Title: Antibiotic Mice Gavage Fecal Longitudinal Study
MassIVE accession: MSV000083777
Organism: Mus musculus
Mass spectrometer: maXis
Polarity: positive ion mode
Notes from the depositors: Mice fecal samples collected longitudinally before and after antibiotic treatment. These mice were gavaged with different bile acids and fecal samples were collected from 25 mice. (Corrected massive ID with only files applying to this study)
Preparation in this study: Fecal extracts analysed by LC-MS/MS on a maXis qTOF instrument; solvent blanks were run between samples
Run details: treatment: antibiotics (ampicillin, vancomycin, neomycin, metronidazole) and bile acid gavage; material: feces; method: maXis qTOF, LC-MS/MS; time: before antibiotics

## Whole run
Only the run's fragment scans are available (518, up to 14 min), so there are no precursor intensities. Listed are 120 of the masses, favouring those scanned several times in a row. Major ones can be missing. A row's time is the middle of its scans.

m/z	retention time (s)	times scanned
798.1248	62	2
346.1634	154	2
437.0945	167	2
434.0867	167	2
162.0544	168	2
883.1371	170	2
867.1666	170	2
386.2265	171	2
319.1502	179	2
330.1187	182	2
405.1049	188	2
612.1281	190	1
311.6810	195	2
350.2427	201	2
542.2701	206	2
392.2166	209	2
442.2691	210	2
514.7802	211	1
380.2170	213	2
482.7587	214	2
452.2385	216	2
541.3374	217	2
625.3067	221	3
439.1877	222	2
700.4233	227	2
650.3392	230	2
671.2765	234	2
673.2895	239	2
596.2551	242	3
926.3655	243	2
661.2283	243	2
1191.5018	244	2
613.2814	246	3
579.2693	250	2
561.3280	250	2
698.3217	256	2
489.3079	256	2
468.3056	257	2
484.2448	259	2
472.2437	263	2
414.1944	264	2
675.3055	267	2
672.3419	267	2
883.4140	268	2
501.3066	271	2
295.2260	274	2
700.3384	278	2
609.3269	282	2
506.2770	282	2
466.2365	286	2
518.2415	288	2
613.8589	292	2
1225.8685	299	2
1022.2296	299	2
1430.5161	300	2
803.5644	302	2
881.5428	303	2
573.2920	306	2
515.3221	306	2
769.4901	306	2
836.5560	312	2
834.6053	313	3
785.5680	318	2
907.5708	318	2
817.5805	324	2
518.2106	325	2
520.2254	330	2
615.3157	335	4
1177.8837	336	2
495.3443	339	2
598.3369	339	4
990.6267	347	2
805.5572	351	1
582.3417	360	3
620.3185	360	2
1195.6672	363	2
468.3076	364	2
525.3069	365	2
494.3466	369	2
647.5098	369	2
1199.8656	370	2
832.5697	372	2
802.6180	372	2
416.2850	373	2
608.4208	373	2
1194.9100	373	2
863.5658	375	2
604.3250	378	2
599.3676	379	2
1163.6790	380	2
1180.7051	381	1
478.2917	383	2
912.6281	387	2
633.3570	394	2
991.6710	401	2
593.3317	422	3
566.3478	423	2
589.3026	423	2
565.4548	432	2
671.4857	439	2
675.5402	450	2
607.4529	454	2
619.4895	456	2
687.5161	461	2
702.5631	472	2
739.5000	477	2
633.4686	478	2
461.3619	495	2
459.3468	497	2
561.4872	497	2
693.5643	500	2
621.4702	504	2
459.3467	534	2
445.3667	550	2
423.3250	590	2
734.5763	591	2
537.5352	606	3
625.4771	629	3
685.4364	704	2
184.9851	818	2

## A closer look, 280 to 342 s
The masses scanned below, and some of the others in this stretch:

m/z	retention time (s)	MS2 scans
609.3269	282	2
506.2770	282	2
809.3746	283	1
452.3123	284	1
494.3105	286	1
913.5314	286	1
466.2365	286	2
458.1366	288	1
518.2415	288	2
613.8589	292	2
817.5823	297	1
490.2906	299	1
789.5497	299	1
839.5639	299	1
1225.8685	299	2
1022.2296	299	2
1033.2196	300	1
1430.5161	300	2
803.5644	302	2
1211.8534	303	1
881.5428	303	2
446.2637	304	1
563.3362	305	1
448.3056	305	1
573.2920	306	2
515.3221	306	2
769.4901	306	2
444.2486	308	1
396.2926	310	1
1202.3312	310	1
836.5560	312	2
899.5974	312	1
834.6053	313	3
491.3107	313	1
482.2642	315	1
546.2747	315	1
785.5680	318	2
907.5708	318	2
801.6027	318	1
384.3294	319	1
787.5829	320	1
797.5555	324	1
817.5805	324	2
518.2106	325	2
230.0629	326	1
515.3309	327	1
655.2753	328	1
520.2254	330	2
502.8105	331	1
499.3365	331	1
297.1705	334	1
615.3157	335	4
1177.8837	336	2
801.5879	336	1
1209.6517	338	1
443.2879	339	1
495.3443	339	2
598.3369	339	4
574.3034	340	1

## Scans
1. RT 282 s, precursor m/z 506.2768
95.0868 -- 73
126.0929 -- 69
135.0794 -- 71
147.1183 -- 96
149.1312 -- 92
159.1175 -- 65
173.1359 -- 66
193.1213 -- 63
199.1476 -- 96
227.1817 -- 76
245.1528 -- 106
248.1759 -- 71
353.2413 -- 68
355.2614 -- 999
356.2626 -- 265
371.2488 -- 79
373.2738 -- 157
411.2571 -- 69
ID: Ion C24H44NO8S+, likely [M+NH4]+ of C24H40O8S; structure open.

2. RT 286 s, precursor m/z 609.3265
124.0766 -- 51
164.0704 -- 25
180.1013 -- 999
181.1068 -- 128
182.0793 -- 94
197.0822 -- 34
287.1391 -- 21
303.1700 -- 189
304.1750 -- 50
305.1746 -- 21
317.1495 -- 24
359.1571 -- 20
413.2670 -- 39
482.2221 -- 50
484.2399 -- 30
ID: Ion C33H45N4O7+, likely [M+H]+ of C33H44N4O7; structure open. Class: Tetrapyrroles and derivatives.
Peak formulas, by exact mass: m/z 180.1013 C10H14NO2+; m/z 303.1700 C17H23N2O3+

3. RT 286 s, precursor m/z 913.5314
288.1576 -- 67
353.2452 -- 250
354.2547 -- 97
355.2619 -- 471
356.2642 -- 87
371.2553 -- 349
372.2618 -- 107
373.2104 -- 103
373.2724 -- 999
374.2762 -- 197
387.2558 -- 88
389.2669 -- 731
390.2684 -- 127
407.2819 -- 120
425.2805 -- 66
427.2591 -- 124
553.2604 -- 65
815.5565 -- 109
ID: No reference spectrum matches. No formula scored well. Losses from the precursor: H3PO4 to 815.5565.

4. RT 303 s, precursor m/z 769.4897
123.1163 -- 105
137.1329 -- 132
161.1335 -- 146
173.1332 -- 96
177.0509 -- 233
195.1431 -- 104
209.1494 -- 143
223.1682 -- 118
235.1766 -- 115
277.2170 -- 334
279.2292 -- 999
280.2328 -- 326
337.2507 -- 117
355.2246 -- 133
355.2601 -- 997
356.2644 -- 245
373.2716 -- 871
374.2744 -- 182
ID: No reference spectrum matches. No formula scored well. Low-mass fragments fit 173.1332 C13H17+, 137.1329 C10H17+, 123.1163 C9H15+.

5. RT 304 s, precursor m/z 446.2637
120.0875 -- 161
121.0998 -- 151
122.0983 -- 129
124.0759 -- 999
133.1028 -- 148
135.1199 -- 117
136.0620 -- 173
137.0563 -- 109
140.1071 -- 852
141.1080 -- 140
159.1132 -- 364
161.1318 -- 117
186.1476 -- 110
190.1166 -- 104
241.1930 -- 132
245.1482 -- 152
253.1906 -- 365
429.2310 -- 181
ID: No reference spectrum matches. No formula scored well. Low-mass fragments fit 161.1318 C12H17+, 140.1071 C8H14NO+, 124.0759 C7H10NO+.

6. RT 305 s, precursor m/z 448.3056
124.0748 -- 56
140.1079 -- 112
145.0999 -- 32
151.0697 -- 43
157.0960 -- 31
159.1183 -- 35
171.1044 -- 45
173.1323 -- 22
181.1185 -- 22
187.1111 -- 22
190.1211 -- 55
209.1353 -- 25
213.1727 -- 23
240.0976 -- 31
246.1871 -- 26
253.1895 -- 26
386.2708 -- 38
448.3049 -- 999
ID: Best ion formula, uncertain: C26H42NO5+. This spectrum alone may not be enough to confirm it.

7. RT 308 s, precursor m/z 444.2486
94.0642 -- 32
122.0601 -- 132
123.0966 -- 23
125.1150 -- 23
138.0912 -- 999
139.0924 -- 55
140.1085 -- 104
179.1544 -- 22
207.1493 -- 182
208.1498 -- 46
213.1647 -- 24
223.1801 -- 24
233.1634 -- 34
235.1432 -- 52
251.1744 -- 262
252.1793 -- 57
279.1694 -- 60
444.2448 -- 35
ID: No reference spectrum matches. Tentative formulas, best first: C24H34N3O5+, score 0.22.

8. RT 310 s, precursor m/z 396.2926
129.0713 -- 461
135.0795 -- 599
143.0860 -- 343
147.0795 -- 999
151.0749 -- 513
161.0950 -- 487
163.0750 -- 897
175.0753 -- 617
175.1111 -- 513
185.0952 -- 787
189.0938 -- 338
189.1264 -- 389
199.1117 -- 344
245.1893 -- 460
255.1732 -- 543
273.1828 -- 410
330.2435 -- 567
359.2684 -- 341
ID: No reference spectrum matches. Tentative formulas, best first: C23H42NO2S+, score 0.11. Low-mass fragments fit 143.0860 C11H11+.

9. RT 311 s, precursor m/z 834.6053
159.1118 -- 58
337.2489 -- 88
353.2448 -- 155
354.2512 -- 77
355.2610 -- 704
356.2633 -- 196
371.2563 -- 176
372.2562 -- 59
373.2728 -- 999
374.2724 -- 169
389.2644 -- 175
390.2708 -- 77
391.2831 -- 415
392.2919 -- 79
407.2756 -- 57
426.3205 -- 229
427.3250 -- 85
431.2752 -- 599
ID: Ion formula C48H84NO10+; adduct and structure open. Class: Steroids and steroid derivatives.
Peak formulas, by exact mass: m/z 353.2448 C24H33O2+; m/z 355.2610 C24H35O2+; m/z 371.2563 C24H35O3+; m/z 373.2728 C24H37O3+; m/z 391.2831 C24H39O4+; m/z 426.3205 C24H44NO5+; m/z 431.2752 C33H35+

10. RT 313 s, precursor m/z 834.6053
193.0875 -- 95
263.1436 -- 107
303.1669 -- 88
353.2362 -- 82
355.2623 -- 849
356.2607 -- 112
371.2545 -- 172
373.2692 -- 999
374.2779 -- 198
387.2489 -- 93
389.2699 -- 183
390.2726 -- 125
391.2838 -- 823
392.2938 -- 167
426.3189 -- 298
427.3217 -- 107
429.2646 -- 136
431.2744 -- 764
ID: Best ion formula, uncertain: C48H84NO10+. Class: Steroids and steroid derivatives.
Peak formulas, by exact mass: m/z 263.1436 C19H19O+; m/z 355.2623 C24H35O2+; m/z 389.2699 C24H37O4+; m/z 391.2838 C24H39O4+; m/z 392.2938 C27H38NO+; m/z 426.3189 C24H44NO5+; m/z 429.2646 C26H37O5+; m/z 431.2744 C33H35+

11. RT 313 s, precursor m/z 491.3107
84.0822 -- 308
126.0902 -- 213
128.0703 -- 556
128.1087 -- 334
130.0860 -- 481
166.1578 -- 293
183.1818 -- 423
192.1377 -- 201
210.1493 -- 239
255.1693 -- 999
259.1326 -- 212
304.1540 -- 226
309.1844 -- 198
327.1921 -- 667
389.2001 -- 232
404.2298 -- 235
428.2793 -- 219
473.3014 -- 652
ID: Best ion formula, uncertain: C27H43N2O6+.
Peak formulas, by exact mass: m/z 126.0902 C7H12NO+; m/z 128.0703 C6H10NO2+; m/z 130.0860 C6H12NO2+; m/z 166.1578 C11H20N+; m/z 192.1377 C12H18NO+; m/z 210.1493 C12H20NO2+; m/z 255.1693 C13H23N2O3+; m/z 259.1326 C16H19O3+; m/z 304.1540 C17H22NO4+ loss of C10H21NO2; m/z 327.1921 C16H27N2O5+ loss of C11H16O; m/z 404.2298 C22H32N2O5+•; m/z 428.2793 C26H38NO4+ loss of CH5NO2; m/z 473.3014 C27H41N2O5+ loss of H2O

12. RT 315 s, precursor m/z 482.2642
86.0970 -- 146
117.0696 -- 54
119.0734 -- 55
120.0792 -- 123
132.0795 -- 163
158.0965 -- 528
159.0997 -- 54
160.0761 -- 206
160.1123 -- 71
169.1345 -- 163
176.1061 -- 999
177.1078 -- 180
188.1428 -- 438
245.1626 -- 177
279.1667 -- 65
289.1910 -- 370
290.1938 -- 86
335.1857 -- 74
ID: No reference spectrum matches. No formula scored well. Low-mass fragments fit 160.1123 C11H14N+, 158.0965 C11H12N+, 117.0696 C9H9+, 86.0970 C5H12N+.

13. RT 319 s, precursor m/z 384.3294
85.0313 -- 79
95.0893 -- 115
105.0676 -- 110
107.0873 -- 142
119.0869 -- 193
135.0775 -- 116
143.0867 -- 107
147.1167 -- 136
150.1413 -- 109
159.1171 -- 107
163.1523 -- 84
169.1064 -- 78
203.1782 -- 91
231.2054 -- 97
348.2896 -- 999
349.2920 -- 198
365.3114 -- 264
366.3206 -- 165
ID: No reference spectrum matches. No formula scored well. Losses from the precursor: H2O to 366.3206. Low-mass fragments fit 159.1171 C12H15+, 147.1167 C11H15+.

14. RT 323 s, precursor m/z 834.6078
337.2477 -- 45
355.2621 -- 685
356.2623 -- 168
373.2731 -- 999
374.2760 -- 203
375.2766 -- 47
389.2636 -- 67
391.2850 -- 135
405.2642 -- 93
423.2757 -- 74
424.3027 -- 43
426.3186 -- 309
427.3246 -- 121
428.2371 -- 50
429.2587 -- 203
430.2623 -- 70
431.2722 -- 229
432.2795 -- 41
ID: Ion formula C48H84NO10+; adduct and structure open. Class: Steroids and steroid derivatives.
Peak formulas, by exact mass: m/z 355.2621 C24H35O2+; m/z 373.2731 C24H37O3+; m/z 391.2850 C24H39O4+; m/z 405.2642 C24H37O5+; m/z 426.3186 C24H44NO5+; m/z 428.2371 C32H30N+; m/z 429.2587 C33H33+; m/z 431.2722 C33H35+

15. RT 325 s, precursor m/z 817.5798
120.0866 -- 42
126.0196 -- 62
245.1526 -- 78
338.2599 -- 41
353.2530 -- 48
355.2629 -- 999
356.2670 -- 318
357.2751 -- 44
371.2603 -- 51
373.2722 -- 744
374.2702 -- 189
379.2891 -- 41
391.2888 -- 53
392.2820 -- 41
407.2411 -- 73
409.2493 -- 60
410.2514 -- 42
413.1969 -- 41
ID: Ion formula C48H81O10+; adduct and structure open. Class: Steroids and steroid derivatives.
Peak formulas, by exact mass: m/z 245.1526 C16H21O2+; m/z 353.2530 C17H37O7+; m/z 355.2629 C24H35O2+; m/z 373.2722 C24H37O3+; m/z 407.2411 C23H35O6+; m/z 413.1969 C24H29O6+

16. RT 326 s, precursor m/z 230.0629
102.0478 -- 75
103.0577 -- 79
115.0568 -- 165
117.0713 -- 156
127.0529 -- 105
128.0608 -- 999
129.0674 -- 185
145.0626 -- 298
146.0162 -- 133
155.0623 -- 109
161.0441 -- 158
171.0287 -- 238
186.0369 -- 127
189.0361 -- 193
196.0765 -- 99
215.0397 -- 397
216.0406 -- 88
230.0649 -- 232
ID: Best ion formula, uncertain: C13H12NOS+. This spectrum alone may not be enough to confirm it.

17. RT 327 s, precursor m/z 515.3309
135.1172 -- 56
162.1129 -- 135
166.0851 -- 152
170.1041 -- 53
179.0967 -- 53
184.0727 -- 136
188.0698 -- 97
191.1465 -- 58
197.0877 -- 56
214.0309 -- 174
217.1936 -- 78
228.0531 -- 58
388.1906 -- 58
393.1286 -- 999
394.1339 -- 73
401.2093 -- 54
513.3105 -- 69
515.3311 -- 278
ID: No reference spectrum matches. No formula scored well. Low-mass fragments fit 162.1129 C7H16NO3+, 135.1172 C10H15+.

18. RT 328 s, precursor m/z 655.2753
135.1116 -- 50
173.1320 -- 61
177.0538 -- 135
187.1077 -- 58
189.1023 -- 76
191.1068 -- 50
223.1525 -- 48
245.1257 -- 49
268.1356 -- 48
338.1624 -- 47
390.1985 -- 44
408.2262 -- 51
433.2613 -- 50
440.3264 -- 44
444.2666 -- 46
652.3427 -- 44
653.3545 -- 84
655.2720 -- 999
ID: Best ion formula, uncertain: C36H39N4O8+.
Peak formulas, by exact mass: m/z 135.1116 C5H15N2O2+; m/z 173.1320 C13H17+; m/z 177.0538 C10H9O3+; m/z 187.1077 C8H15N2O3+; m/z 189.1023 C11H13N2O+; m/z 191.1068 C12H15O2+; m/z 338.1624 C20H22N2O3+•; m/z 408.2262 C24H30N3O3+; m/z 655.2720 C36H39N4O8+ (precursor)

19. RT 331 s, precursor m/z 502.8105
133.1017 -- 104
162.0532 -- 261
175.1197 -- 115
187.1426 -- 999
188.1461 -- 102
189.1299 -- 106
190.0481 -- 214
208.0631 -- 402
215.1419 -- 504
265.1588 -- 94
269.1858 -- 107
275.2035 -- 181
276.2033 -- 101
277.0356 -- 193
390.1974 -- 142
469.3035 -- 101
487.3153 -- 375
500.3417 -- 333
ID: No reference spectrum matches. No formula scored well. Low-mass fragments fit 133.1017 C10H13+.

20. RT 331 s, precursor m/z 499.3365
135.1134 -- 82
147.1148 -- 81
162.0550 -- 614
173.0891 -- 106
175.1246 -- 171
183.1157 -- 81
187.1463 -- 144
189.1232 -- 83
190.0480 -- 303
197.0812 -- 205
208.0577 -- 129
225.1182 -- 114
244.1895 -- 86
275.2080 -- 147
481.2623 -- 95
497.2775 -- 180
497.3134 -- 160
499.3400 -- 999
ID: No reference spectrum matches. No formula scored well.

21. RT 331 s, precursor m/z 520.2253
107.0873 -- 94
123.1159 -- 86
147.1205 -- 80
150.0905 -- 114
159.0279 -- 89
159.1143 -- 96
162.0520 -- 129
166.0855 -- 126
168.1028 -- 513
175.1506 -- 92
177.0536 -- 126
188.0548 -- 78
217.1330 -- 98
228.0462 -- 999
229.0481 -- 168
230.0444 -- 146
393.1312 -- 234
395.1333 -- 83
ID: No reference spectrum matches. No formula scored well. Low-mass fragments fit 123.1159 C9H15+.

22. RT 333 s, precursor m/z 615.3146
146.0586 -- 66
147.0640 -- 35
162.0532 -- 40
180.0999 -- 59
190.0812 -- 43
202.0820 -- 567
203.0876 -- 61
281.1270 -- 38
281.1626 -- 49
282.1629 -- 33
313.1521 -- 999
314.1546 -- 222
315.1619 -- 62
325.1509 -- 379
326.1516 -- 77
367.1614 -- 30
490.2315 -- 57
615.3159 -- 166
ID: [M+Na]+ of C33H44N4O6, probably Urobilinogen, CCC1=C(C)C(Cc2[nH]c(Cc3[nH]c(CC4NC(=O)C(C)=C4CC)c(C)c3CCC(=O)O)c(CCC(=O)O)c2C)NC1=O. Class: Tetrapyrroles and derivatives.
Peak formulas, by exact mass: m/z 180.0999 C8H15NNaO2+; m/z 190.0812 C6H12N3O4+; m/z 202.0820 C7H12N3O4+; m/z 615.3159 C33H44N4NaO6+ (precursor)
Candidates for C33H44N4O6 [M+Na]+, with the chance of each: Urobilinogen, CCC1=C(C)C(Cc2[nH]c(Cc3[nH]c(CC4NC(=O)C(C)=C4CC)c(C)c3CCC(=O)O)c(CCC(=O)O)c2C)NC1=O: 0.71; CCC1=C(C)C(Cc2[nH]c(Cc3[nH]c(CC4NC(=O)C(CC)=C4C)c(C)c3CCC(=O)O)c(CCC(=O)O)c2C)NC1=O: 0.08; not listed: 0.21

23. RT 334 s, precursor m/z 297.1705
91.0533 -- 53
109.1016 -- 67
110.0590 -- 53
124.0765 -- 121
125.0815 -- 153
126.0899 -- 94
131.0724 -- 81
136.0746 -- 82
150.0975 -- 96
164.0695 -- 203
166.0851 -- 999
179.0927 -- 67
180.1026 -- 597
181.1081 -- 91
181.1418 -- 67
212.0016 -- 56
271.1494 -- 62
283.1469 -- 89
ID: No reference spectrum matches. No formula scored well. Low-mass fragments fit 125.0815 C5H9N4+, 124.0765 C7H10NO+, 109.1016 C8H13+, 91.0533 C7H7+.

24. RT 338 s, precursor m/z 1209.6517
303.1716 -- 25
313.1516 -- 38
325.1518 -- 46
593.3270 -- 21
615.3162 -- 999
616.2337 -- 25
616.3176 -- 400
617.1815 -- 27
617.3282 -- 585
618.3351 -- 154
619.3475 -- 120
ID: Best ion formula, uncertain: C66H88N8NaO12+. What was isolated is the M+2 isotope of that ion.

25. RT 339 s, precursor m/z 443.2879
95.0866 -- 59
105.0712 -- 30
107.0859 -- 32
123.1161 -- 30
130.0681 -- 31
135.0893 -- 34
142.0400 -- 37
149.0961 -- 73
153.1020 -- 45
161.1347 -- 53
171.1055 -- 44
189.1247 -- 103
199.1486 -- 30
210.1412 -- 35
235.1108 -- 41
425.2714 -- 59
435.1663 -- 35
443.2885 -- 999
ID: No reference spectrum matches. No formula scored well. Low-mass fragments fit 149.0961 C10H13O+, 123.1161 C9H15+, 107.0859 C8H11+.

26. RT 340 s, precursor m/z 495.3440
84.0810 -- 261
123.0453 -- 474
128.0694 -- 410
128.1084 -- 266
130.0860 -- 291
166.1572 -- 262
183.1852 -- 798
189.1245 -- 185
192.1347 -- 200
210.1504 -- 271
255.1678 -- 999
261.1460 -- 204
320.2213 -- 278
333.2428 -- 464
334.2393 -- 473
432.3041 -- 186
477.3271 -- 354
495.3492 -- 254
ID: Best ion formula, uncertain: C27H47N2O6+.

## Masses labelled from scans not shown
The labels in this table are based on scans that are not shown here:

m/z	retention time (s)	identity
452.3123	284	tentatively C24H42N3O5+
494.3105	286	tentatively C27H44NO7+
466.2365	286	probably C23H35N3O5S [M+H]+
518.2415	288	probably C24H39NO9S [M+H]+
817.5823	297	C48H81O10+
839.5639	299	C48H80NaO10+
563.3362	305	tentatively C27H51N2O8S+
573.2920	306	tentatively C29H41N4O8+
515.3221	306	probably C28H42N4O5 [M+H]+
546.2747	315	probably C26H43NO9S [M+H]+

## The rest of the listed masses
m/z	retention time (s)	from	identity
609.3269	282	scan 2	probably C33H44N4O7 [M+H]+
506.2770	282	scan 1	probably C24H40O8S [M+NH4]+
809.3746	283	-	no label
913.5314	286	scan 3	no label
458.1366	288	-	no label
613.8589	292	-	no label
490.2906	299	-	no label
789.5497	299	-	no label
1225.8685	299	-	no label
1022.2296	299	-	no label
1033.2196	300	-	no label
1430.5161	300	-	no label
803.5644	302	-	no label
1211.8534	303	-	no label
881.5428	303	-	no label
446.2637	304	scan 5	no label
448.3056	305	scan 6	tentatively C26H42NO5+
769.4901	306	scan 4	no label
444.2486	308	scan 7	no label
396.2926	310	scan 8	no label
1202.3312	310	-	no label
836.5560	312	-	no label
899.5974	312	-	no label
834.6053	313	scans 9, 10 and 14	C48H84NO10+
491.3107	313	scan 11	tentatively C27H43N2O6+
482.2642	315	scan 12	no label
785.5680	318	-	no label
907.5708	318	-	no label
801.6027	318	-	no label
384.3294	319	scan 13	no label
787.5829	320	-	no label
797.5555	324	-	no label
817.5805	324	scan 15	C48H81O10+
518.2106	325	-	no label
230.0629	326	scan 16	tentatively C13H12NOS+
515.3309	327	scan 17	no label
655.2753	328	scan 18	tentatively C36H39N4O8+
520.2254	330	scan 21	no label
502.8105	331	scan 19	no label
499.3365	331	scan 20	no label
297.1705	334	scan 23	no label
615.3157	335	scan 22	likely Urobilinogen, C33H44N4O6 [M+Na]+
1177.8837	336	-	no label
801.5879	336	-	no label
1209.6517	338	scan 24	perhaps an isotope peak of C66H88N8NaO12+
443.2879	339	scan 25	no label
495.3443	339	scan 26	tentatively C27H47N2O6+
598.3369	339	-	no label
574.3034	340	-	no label